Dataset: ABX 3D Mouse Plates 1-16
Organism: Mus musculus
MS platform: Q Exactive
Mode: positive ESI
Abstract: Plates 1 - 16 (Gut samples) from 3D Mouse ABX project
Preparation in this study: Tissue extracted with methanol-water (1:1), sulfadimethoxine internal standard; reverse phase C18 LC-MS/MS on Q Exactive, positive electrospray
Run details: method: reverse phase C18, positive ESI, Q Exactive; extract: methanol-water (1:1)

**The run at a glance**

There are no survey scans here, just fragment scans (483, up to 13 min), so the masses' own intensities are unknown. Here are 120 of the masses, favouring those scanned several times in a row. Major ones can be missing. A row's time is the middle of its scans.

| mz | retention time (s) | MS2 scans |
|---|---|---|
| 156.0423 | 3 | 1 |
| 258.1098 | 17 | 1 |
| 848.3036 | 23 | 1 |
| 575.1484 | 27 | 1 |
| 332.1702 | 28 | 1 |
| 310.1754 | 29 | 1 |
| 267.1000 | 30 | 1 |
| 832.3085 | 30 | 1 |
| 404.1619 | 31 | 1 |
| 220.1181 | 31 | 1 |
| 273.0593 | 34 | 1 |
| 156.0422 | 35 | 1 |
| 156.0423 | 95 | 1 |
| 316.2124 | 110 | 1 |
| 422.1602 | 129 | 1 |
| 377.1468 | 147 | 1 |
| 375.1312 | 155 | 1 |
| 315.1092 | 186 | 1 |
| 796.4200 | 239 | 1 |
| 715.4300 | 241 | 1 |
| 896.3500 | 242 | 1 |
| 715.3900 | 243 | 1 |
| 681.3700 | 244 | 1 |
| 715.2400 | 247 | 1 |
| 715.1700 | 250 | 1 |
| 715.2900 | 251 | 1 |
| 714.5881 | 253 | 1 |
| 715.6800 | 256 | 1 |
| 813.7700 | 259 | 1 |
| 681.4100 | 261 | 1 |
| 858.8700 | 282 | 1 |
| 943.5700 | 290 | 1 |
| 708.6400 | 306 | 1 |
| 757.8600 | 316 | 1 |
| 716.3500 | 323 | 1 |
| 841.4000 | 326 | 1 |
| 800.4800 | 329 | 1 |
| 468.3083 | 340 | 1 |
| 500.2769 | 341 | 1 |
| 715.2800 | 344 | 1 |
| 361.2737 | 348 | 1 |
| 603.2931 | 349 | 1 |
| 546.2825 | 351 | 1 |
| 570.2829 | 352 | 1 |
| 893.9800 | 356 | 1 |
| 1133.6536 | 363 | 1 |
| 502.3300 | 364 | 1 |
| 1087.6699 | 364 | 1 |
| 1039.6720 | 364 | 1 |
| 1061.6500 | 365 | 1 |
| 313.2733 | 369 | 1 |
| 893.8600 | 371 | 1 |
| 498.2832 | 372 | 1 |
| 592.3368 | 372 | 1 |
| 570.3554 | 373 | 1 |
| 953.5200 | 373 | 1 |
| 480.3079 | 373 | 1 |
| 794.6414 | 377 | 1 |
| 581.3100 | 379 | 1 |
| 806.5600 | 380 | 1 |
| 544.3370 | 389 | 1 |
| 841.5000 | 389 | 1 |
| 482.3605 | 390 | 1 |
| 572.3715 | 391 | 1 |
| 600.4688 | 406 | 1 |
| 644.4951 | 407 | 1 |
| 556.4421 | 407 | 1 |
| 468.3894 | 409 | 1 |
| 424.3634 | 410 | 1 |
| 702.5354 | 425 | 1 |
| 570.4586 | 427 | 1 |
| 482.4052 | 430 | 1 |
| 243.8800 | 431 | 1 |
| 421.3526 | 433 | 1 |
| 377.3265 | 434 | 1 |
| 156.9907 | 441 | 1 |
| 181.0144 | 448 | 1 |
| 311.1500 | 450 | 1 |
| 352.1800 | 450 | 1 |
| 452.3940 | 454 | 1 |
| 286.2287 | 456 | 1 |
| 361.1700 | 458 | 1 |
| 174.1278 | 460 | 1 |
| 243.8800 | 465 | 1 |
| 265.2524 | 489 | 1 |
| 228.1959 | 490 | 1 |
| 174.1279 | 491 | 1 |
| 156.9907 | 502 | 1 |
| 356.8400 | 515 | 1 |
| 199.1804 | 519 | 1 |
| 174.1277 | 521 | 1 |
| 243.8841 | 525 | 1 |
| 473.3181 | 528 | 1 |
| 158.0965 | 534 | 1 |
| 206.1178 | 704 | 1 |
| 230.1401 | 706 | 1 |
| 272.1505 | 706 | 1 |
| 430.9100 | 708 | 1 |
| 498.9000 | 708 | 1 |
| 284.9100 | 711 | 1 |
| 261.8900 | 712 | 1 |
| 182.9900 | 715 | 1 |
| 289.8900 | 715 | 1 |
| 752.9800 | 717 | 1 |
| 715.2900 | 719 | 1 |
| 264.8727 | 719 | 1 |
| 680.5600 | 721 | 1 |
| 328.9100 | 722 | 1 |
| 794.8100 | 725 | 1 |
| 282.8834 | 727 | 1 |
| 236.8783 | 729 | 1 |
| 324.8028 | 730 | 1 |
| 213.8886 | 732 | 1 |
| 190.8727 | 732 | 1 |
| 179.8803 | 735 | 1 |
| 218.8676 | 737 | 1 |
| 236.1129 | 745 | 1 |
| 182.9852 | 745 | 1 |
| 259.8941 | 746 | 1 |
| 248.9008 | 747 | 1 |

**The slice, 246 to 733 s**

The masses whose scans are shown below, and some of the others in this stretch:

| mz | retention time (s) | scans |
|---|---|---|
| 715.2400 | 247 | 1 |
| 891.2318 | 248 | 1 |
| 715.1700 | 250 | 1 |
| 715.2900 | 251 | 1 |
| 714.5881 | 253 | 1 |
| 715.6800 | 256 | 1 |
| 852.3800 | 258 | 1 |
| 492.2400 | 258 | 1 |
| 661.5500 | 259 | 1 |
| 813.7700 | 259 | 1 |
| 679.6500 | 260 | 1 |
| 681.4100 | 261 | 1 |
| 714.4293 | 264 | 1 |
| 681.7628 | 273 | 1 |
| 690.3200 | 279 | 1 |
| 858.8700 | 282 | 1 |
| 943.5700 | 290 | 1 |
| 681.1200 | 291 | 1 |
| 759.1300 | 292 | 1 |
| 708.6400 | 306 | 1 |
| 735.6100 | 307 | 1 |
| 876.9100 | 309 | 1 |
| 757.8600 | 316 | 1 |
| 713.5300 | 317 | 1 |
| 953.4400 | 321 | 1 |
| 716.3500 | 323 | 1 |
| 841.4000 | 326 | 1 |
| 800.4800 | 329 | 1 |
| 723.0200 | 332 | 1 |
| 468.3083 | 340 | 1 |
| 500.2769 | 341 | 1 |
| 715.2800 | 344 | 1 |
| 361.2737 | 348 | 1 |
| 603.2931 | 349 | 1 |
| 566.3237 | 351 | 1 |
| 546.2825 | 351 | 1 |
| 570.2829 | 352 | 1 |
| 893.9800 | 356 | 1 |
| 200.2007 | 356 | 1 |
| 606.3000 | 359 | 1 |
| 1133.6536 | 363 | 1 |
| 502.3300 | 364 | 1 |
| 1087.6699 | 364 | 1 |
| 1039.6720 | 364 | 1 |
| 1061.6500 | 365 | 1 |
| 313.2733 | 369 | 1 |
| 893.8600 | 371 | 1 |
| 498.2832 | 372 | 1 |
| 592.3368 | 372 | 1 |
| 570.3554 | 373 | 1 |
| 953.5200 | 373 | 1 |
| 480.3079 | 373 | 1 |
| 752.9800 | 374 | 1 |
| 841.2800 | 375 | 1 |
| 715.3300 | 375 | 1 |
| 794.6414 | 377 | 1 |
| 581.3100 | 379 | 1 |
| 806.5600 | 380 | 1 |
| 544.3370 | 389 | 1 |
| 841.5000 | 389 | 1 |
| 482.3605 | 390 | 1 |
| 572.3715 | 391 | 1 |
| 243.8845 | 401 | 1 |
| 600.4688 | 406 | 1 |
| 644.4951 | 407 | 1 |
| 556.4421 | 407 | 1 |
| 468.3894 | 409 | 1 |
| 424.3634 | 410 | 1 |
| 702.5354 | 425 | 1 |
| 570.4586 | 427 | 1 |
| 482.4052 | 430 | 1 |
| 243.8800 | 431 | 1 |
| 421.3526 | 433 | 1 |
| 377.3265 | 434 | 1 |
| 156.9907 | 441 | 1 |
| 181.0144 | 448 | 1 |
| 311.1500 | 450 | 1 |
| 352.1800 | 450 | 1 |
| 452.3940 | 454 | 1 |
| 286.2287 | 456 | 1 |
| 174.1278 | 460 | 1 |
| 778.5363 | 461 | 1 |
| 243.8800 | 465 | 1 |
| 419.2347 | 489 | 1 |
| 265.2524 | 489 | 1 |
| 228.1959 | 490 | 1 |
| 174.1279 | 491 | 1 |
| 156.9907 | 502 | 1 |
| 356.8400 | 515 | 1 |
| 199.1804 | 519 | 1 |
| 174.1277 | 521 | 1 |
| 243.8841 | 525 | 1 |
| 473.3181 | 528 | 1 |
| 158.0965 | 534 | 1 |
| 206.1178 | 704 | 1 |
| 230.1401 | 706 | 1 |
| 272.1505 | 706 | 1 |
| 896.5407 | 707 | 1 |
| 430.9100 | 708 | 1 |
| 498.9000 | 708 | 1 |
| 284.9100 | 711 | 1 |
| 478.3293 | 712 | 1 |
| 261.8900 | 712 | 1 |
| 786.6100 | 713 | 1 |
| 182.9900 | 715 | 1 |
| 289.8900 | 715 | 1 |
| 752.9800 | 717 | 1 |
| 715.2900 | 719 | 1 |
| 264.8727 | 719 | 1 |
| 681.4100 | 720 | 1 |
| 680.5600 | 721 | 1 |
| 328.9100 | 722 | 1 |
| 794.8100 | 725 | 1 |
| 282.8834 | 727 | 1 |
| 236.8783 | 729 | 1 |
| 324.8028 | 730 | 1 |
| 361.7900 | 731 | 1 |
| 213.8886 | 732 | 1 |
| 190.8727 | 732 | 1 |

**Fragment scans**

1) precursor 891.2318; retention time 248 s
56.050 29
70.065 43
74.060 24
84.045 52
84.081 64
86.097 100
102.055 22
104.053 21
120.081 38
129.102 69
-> By mass alone: 129.102 C6H13N2O+, 86.097 C5H12N+, 84.081 C5H10N+, 84.045 C4H6NO+, 70.065 C4H8N+.

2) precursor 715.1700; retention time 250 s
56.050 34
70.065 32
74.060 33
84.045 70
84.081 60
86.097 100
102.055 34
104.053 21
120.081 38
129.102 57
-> Assigned product ions: 129.102 C6H13N2O+, 120.081 C8H10N+, 102.055 C4H8NO2+, 86.097 C5H12N+, 84.081 C5H10N+, 84.045 C4H6NO+. Formula only (level 4): C22H38N2O22S, [M+H]+.

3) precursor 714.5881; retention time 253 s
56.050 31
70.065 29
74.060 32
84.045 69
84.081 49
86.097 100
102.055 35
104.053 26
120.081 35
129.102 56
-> By mass alone: 120.081 C8H10N+, 102.055 C4H8NO2+, 86.097 C5H12N+, 84.081 C5H10N+, 84.045 C4H6NO+.

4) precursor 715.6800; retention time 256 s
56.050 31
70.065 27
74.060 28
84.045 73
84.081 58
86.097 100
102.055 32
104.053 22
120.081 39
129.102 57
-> By mass alone: 120.081 C8H10N+, 102.055 C4H8NO2+, 86.097 C5H12N+, 84.081 C5H10N+, 84.045 C4H6NO+.

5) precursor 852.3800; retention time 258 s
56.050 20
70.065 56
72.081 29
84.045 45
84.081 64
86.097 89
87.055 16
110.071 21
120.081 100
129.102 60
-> By mass alone: 129.102 C6H13N2O+, 120.081 C8H10N+, 86.097 C5H12N+, 84.081 C5H10N+, 70.065 C4H8N+.

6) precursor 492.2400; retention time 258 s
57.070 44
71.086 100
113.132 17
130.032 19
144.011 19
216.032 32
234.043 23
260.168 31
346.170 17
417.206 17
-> Assigned product ions: 260.168 C13H26NO2S+, 216.032 C8H10NO4S+, 71.086 C5H11+, 57.070 C4H9+. Likely formula C21H37N3O8S ([M+H]+, ion C21H38N3O8S+). Likely class: Carboxylic acids and derivatives.
Structure candidates for C21H37N3O8S [M+H]+, most likely first: CCCCC(CC)COC(=O)CCSCC(NC(=O)CCC(N)C(=O)O)C(=O)NCC(=O)O (in silico), p=0.13; CCCCCCCCOC(=O)CCSCC(NC(=O)CCC(N)C(=O)O)C(=O)NCC(=O)O (in silico), p=0.04; something else, p=0.83

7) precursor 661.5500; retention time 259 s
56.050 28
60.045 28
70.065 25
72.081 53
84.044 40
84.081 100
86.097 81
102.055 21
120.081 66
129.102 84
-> By mass alone: 120.081 C8H10N+, 86.097 C5H12N+, 84.081 C5H10N+, 84.044 C4H6NO+, 72.081 C4H10N+. Ranked ion formulas (unconfirmed): C40H73N2O5+ 0.56.

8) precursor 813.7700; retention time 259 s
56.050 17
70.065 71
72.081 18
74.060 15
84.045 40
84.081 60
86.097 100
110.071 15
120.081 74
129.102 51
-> By mass alone: 120.081 C8H10N+, 86.097 C5H12N+, 84.081 C5H10N+, 84.045 C4H6NO+, 70.065 C4H8N+.

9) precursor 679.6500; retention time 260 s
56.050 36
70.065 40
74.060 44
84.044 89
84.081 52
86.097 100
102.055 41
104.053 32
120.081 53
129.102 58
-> By mass alone: 120.081 C8H10N+, 86.097 C5H12N+, 84.081 C5H10N+, 84.044 C4H6NO+, 74.060 C3H8NO+. Ranked ion formulas (unconfirmed): C46H83N2O+ 0.24.

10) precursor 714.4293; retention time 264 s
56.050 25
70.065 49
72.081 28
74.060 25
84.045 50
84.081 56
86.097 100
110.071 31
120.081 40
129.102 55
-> By mass alone: 129.102 C6H13N2O+, 86.097 C5H12N+, 84.081 C5H10N+, 84.045 C4H6NO+, 70.065 C4H8N+.

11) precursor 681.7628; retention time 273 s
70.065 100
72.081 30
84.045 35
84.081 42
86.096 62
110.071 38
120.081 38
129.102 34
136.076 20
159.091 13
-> By mass alone: 120.081 C8H10N+, 110.071 C5H8N3+, 86.096 C5H12N+, 84.081 C5H10N+, 70.065 C4H8N+.

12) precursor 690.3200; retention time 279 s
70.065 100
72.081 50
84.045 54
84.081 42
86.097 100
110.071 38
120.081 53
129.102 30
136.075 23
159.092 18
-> By mass alone: 120.081 C8H10N+, 86.097 C5H12N+, 84.045 C4H6NO+, 72.081 C4H10N+, 70.065 C4H8N+.

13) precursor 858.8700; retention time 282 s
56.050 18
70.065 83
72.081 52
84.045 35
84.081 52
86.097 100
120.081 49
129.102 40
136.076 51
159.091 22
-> By mass alone: 136.076 C8H10NO+, 86.097 C5H12N+, 84.081 C5H10N+, 72.081 C4H10N+, 70.065 C4H8N+.

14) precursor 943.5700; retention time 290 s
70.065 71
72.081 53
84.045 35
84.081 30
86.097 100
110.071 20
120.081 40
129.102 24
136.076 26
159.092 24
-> By mass alone: 120.081 C8H10N+, 86.097 C5H12N+, 84.045 C4H6NO+, 72.081 C4H10N+, 70.065 C4H8N+.

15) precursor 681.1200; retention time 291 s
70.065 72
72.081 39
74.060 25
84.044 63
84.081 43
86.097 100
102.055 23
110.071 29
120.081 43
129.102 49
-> By mass alone: 120.081 C8H10N+, 86.097 C5H12N+, 84.081 C5H10N+, 84.044 C4H6NO+, 70.065 C4H8N+.

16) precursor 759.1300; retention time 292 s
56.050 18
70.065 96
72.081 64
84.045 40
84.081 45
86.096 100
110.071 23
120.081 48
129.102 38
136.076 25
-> By mass alone: 120.081 C8H10N+, 86.096 C5H12N+, 84.081 C5H10N+, 72.081 C4H10N+, 70.065 C4H8N+.

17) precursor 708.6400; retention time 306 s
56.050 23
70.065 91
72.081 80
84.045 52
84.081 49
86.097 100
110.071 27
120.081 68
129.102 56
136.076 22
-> By mass alone: 129.102 C6H13N2O+, 120.081 C8H10N+, 86.097 C5H12N+, 72.081 C4H10N+, 70.065 C4H8N+. Ranked ion formulas (unconfirmed): C46H82N3O2+ 0.39.

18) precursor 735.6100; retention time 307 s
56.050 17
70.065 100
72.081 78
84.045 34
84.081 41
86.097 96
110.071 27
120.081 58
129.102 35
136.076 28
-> By mass alone: 120.081 C8H10N+, 86.097 C5H12N+, 84.081 C5H10N+, 72.081 C4H10N+, 70.065 C4H8N+. Ranked ion formulas (unconfirmed): C40H83N2O9+ 0.39.

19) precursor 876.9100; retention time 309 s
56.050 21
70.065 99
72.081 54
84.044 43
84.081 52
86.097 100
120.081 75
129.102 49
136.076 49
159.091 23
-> By mass alone: 120.081 C8H10N+, 86.097 C5H12N+, 84.081 C5H10N+, 72.081 C4H10N+, 70.065 C4H8N+.

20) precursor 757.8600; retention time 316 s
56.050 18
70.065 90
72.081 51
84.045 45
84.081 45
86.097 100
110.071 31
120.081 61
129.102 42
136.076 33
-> By mass alone: 120.081 C8H10N+, 86.097 C5H12N+, 84.045 C4H6NO+, 72.081 C4H10N+, 70.065 C4H8N+.

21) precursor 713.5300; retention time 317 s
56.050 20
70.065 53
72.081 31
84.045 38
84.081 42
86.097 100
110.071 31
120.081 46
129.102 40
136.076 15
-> By mass alone: 120.081 C8H10N+, 86.097 C5H12N+, 84.081 C5H10N+, 84.045 C4H6NO+, 70.065 C4H8N+.

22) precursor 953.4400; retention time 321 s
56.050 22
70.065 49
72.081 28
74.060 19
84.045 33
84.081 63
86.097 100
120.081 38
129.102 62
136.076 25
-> By mass alone: 129.102 C6H13N2O+, 120.081 C8H10N+, 86.097 C5H12N+, 84.081 C5H10N+, 70.065 C4H8N+.

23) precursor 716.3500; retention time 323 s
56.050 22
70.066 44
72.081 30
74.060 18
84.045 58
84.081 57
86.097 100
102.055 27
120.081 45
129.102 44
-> By mass alone: 120.081 C8H10N+, 86.097 C5H12N+, 84.081 C5H10N+, 84.045 C4H6NO+, 70.066 C4H8N+.

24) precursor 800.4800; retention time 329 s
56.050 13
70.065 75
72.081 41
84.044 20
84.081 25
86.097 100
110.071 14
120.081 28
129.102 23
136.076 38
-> By mass alone: 136.076 C8H10NO+, 120.081 C8H10N+, 86.097 C5H12N+, 72.081 C4H10N+, 70.065 C4H8N+.

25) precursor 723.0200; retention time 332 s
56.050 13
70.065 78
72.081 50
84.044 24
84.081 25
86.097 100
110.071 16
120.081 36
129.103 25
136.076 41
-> By mass alone: 136.076 C8H10NO+, 120.081 C8H10N+, 86.097 C5H12N+, 72.081 C4H10N+, 70.065 C4H8N+.

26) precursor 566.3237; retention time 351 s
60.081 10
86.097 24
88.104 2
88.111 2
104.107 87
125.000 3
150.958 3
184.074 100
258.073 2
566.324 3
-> Fragment formulas: 104.107 C5H14NO+, 86.097 C5H12N+, 60.081 C3H10N+. Ion formula C28H50NNaO7P+; adduct and structure open. Likely class: Glycerophospholipids.

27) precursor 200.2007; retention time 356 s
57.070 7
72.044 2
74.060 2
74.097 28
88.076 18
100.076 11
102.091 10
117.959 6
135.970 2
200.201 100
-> Peaks explained: 102.091 C5H12NO+, 100.076 C5H10NO+, 88.076 C4H10NO+, 74.097 C4H12N+, 72.044 C3H6NO+, 57.070 C4H9+. Likely formula C12H25NO ([M+H]+, ion C12H26NO+). Likely class: Fatty Acyls.
Structure candidates for C12H25NO [M+H]+, most likely first: N,N-diethyloctanamide, CCCCCCCC(=O)N(CC)CC, p=0.09; Dodecanamide, CCCCCCCCCCCC(N)=O, p=0.07; something else, p=0.84

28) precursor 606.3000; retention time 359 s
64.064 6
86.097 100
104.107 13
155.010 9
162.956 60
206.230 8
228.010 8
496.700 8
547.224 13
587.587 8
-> By mass alone: 104.107 C5H14NO+, 86.097 C5H12N+.

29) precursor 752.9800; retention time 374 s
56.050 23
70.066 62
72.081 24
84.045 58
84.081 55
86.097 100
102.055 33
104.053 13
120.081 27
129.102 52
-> By mass alone: 129.102 C6H13N2O+, 86.097 C5H12N+, 84.081 C5H10N+, 84.045 C4H6NO+, 70.066 C4H8N+.

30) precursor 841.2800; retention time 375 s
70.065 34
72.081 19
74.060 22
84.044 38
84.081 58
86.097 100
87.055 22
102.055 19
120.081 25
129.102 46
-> By mass alone: 129.102 C6H13N2O+, 86.097 C5H12N+, 84.081 C5H10N+, 84.044 C4H6NO+, 70.065 C4H8N+.

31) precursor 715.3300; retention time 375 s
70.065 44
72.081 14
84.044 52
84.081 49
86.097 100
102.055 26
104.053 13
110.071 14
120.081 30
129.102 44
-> By mass alone: 129.102 C6H13N2O+, 86.097 C5H12N+, 84.081 C5H10N+, 84.044 C4H6NO+, 70.065 C4H8N+.

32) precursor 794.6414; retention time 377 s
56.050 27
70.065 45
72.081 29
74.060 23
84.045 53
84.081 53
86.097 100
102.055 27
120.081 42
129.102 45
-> By mass alone: 129.102 C6H13N2O+, 86.097 C5H12N+, 84.081 C5H10N+, 84.045 C4H6NO+, 70.065 C4H8N+.

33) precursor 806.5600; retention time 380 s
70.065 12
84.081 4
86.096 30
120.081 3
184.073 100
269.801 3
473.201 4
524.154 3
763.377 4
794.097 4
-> By mass alone: 86.096 C5H12N+, 70.065 C4H8N+.

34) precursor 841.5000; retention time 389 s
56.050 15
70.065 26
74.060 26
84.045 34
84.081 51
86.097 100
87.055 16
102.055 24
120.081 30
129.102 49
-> By mass alone: 120.081 C8H10N+, 86.097 C5H12N+, 84.081 C5H10N+, 84.045 C4H6NO+, 74.060 C3H8NO+.

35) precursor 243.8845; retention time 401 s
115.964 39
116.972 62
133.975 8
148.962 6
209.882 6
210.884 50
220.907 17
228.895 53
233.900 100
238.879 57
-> Reads as inorganic or metal-containing ion.

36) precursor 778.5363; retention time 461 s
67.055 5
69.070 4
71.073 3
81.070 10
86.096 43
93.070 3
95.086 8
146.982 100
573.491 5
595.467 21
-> Fragment formulas: 146.982 C2H5NaO4P+, 95.086 C7H11+, 86.096 C5H12N+, 81.070 C6H9+, 69.070 C5H9+, 67.055 C5H7+. Likely formula C42H78NO8P ([M+Na]+, ion C42H78NNaO8P+). Likely class: Glycerophospholipids.

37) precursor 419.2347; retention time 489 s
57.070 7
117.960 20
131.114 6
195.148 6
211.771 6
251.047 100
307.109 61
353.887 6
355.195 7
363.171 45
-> Assigned ions: 363.171 C20H28O4P+, 307.109 C16H20O4P+, 251.047 C12H12O4P+, 57.070 C4H9+. Likely formula C24H35O4P ([M+H]+, ion C24H36O4P+). Likely class: Organic phosphoric acids and derivatives.
Structure candidates for C24H35O4P [M+H]+, most likely first: CC(C)(C)c1ccc(OP(=O)(O)Oc2ccccc2C(C)(C)C)c(C(C)(C)C)c1, p=0.22; CC(C)(C)c1ccc(OP(=O)(O)Oc2ccc(C(C)(C)C)cc2C(C)(C)C)cc1 (in silico), p=0.05; something else, p=0.73

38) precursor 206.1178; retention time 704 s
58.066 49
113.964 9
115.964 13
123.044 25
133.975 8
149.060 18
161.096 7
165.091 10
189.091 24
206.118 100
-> Assigned product ions: 189.091 C12H13O2+, 165.091 C10H13O2+, 161.096 C11H13O+, 149.060 C9H9O2+, 123.044 C7H7O2+, 58.066 C3H8N+. Ion formula C12H16NO2+; adduct and structure open.

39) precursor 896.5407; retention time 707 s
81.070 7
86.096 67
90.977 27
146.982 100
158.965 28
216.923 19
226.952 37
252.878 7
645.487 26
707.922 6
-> By mass alone: 86.096 C5H12N+, 81.070 C6H9+.

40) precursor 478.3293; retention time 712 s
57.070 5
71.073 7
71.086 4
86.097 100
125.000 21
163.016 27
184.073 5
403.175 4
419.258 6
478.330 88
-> Fragments: 419.258 C21H40O6P+, 163.016 C5H8O4P+, 125.000 C2H6O4P+, 86.097 C5H12N+. [M+H-H2O]+ of LPC 16:0, C24H50NO7P.

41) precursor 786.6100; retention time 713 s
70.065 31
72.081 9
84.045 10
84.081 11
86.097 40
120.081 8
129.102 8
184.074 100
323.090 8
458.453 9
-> By mass alone: 86.097 C5H12N+, 84.081 C5H10N+, 84.045 C4H6NO+, 72.081 C4H10N+, 70.065 C4H8N+.

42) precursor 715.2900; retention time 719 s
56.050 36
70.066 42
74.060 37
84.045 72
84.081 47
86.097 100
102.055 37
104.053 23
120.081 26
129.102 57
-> Assigned product ions: 129.102 C6H13N2O+, 86.097 C5H12N+, 84.081 C5H10N+, 84.045 C4H6NO+. Precursor ion composition C24H51N4O18S+; no structure assigned.

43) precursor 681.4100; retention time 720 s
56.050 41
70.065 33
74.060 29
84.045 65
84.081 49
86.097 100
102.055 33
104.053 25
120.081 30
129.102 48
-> By mass alone: 129.102 C6H13N2O+, 86.097 C5H12N+, 84.081 C5H10N+, 84.045 C4H6NO+, 56.050 C3H6N+.

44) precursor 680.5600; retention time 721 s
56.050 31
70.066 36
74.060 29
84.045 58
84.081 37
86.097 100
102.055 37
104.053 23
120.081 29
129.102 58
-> By mass alone: 129.102 C6H13N2O+, 102.055 C4H8NO2+, 86.097 C5H12N+, 84.081 C5H10N+, 84.045 C4H6NO+.

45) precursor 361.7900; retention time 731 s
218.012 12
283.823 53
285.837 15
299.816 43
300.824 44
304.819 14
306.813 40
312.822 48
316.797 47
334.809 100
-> Reads as inorganic or metal-containing ion.

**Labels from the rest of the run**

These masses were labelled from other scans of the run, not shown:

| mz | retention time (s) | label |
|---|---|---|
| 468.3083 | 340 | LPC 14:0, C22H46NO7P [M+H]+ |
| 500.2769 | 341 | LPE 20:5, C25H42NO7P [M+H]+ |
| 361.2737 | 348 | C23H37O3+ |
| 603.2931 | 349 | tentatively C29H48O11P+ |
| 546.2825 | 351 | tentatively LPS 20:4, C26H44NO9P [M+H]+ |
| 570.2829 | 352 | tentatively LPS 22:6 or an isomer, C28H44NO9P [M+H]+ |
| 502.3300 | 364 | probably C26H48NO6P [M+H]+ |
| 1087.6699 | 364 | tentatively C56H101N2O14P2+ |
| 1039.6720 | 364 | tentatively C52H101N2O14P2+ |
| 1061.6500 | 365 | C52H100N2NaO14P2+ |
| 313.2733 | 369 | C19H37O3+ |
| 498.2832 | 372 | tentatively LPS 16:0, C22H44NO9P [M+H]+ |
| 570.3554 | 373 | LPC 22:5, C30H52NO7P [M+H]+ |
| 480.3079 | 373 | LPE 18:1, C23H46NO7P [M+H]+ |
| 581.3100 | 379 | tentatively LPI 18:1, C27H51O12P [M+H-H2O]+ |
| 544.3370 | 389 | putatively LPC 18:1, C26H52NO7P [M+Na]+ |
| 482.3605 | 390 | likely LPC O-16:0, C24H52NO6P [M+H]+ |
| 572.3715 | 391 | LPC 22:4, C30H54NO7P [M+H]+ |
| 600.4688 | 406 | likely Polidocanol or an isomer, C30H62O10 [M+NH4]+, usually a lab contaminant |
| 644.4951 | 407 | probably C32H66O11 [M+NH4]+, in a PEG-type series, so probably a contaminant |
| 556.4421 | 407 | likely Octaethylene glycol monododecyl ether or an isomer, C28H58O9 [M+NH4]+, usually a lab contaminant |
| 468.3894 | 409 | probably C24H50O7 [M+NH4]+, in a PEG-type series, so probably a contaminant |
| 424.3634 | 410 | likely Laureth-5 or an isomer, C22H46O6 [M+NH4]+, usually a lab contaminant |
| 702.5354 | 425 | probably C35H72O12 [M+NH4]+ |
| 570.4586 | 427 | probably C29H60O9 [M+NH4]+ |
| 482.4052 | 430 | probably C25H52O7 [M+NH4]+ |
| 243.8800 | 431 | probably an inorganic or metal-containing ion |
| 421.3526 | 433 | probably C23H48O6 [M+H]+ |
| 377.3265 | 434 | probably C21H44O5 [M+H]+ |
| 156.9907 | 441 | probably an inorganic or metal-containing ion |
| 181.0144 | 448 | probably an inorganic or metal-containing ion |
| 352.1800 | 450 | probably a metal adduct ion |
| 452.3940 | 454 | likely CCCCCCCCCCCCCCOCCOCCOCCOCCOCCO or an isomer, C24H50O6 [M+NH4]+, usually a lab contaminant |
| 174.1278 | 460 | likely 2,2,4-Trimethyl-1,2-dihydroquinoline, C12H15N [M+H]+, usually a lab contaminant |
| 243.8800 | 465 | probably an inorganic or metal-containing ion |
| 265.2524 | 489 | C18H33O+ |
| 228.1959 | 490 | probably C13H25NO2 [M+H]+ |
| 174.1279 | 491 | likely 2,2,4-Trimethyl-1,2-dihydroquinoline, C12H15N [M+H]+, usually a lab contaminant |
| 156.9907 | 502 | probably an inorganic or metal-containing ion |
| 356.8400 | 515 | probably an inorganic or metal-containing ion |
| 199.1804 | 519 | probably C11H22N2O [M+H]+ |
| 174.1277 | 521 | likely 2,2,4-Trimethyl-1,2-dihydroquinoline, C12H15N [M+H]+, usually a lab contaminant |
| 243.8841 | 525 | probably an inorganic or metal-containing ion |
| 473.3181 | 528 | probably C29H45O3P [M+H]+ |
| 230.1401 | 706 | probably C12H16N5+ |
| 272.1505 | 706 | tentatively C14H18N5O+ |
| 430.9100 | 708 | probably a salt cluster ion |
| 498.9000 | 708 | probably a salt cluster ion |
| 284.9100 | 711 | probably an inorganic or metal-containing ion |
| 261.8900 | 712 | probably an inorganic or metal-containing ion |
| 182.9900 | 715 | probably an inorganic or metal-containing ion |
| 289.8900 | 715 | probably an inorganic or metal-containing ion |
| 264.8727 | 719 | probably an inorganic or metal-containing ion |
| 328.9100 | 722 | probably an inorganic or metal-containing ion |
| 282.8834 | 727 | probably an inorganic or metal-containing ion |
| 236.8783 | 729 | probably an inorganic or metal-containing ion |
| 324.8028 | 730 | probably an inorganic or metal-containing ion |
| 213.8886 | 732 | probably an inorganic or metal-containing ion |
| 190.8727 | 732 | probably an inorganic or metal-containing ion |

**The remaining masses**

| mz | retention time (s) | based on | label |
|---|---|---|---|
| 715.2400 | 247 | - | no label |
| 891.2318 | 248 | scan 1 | no label |
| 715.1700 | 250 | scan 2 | probably C22H38N2O22S [M+H]+ |
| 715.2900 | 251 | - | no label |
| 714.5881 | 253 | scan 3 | no label |
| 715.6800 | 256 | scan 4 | no label |
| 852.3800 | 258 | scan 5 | no label |
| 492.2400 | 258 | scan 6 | probably C21H37N3O8S [M+H]+ |
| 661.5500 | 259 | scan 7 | no label |
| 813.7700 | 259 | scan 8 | no label |
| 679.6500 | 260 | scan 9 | no label |
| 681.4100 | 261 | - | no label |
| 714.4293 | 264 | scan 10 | no label |
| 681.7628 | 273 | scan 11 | no label |
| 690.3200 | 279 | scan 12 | no label |
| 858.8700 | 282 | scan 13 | no label |
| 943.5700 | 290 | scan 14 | no label |
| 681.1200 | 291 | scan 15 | no label |
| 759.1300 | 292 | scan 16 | no label |
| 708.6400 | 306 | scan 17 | no label |
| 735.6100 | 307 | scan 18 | no label |
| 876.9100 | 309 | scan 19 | no label |
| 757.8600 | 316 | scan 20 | no label |
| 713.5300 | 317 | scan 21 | no label |
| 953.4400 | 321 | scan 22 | no label |
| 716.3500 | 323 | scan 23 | no label |
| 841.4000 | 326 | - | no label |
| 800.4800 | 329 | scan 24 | no label |
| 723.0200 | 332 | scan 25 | no label |
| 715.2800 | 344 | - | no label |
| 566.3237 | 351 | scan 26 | C28H50NNaO7P+ |
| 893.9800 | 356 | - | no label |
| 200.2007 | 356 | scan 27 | probably C12H25NO [M+H]+ |
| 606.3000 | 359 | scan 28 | no label |
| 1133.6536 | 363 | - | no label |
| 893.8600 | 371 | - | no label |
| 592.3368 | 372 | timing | probably [M+Na]+ of the molecule that gives 570.3554 (LPC 22:5) |
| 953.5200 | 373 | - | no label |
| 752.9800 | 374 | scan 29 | no label |
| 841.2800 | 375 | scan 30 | no label |
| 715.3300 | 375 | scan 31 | no label |
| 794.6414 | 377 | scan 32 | no label |
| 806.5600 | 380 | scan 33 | no label |
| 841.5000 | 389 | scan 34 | no label |
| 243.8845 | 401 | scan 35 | probably an inorganic or metal-containing ion |
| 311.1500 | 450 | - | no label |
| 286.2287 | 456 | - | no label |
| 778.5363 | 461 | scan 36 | probably C42H78NO8P [M+Na]+ |
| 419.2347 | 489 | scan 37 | probably C24H35O4P [M+H]+ |
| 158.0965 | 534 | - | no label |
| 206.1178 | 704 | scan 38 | C12H16NO2+ |
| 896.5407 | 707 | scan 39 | no label |
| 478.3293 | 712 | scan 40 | LPC 16:0, C24H50NO7P [M+H-H2O]+ |
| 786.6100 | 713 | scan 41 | no label |
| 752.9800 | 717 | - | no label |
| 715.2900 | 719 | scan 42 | C24H51N4O18S+ |
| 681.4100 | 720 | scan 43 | no label |
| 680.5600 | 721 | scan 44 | no label |
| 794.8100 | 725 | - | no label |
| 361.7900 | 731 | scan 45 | probably an inorganic or metal-containing ion |

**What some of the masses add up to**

- At 373 s, 2 masses probably come from one molecule, LPC 22:5 (C30H52NO7P): 570.3554 [M+H]+ and 592.3368 [M+Na]+.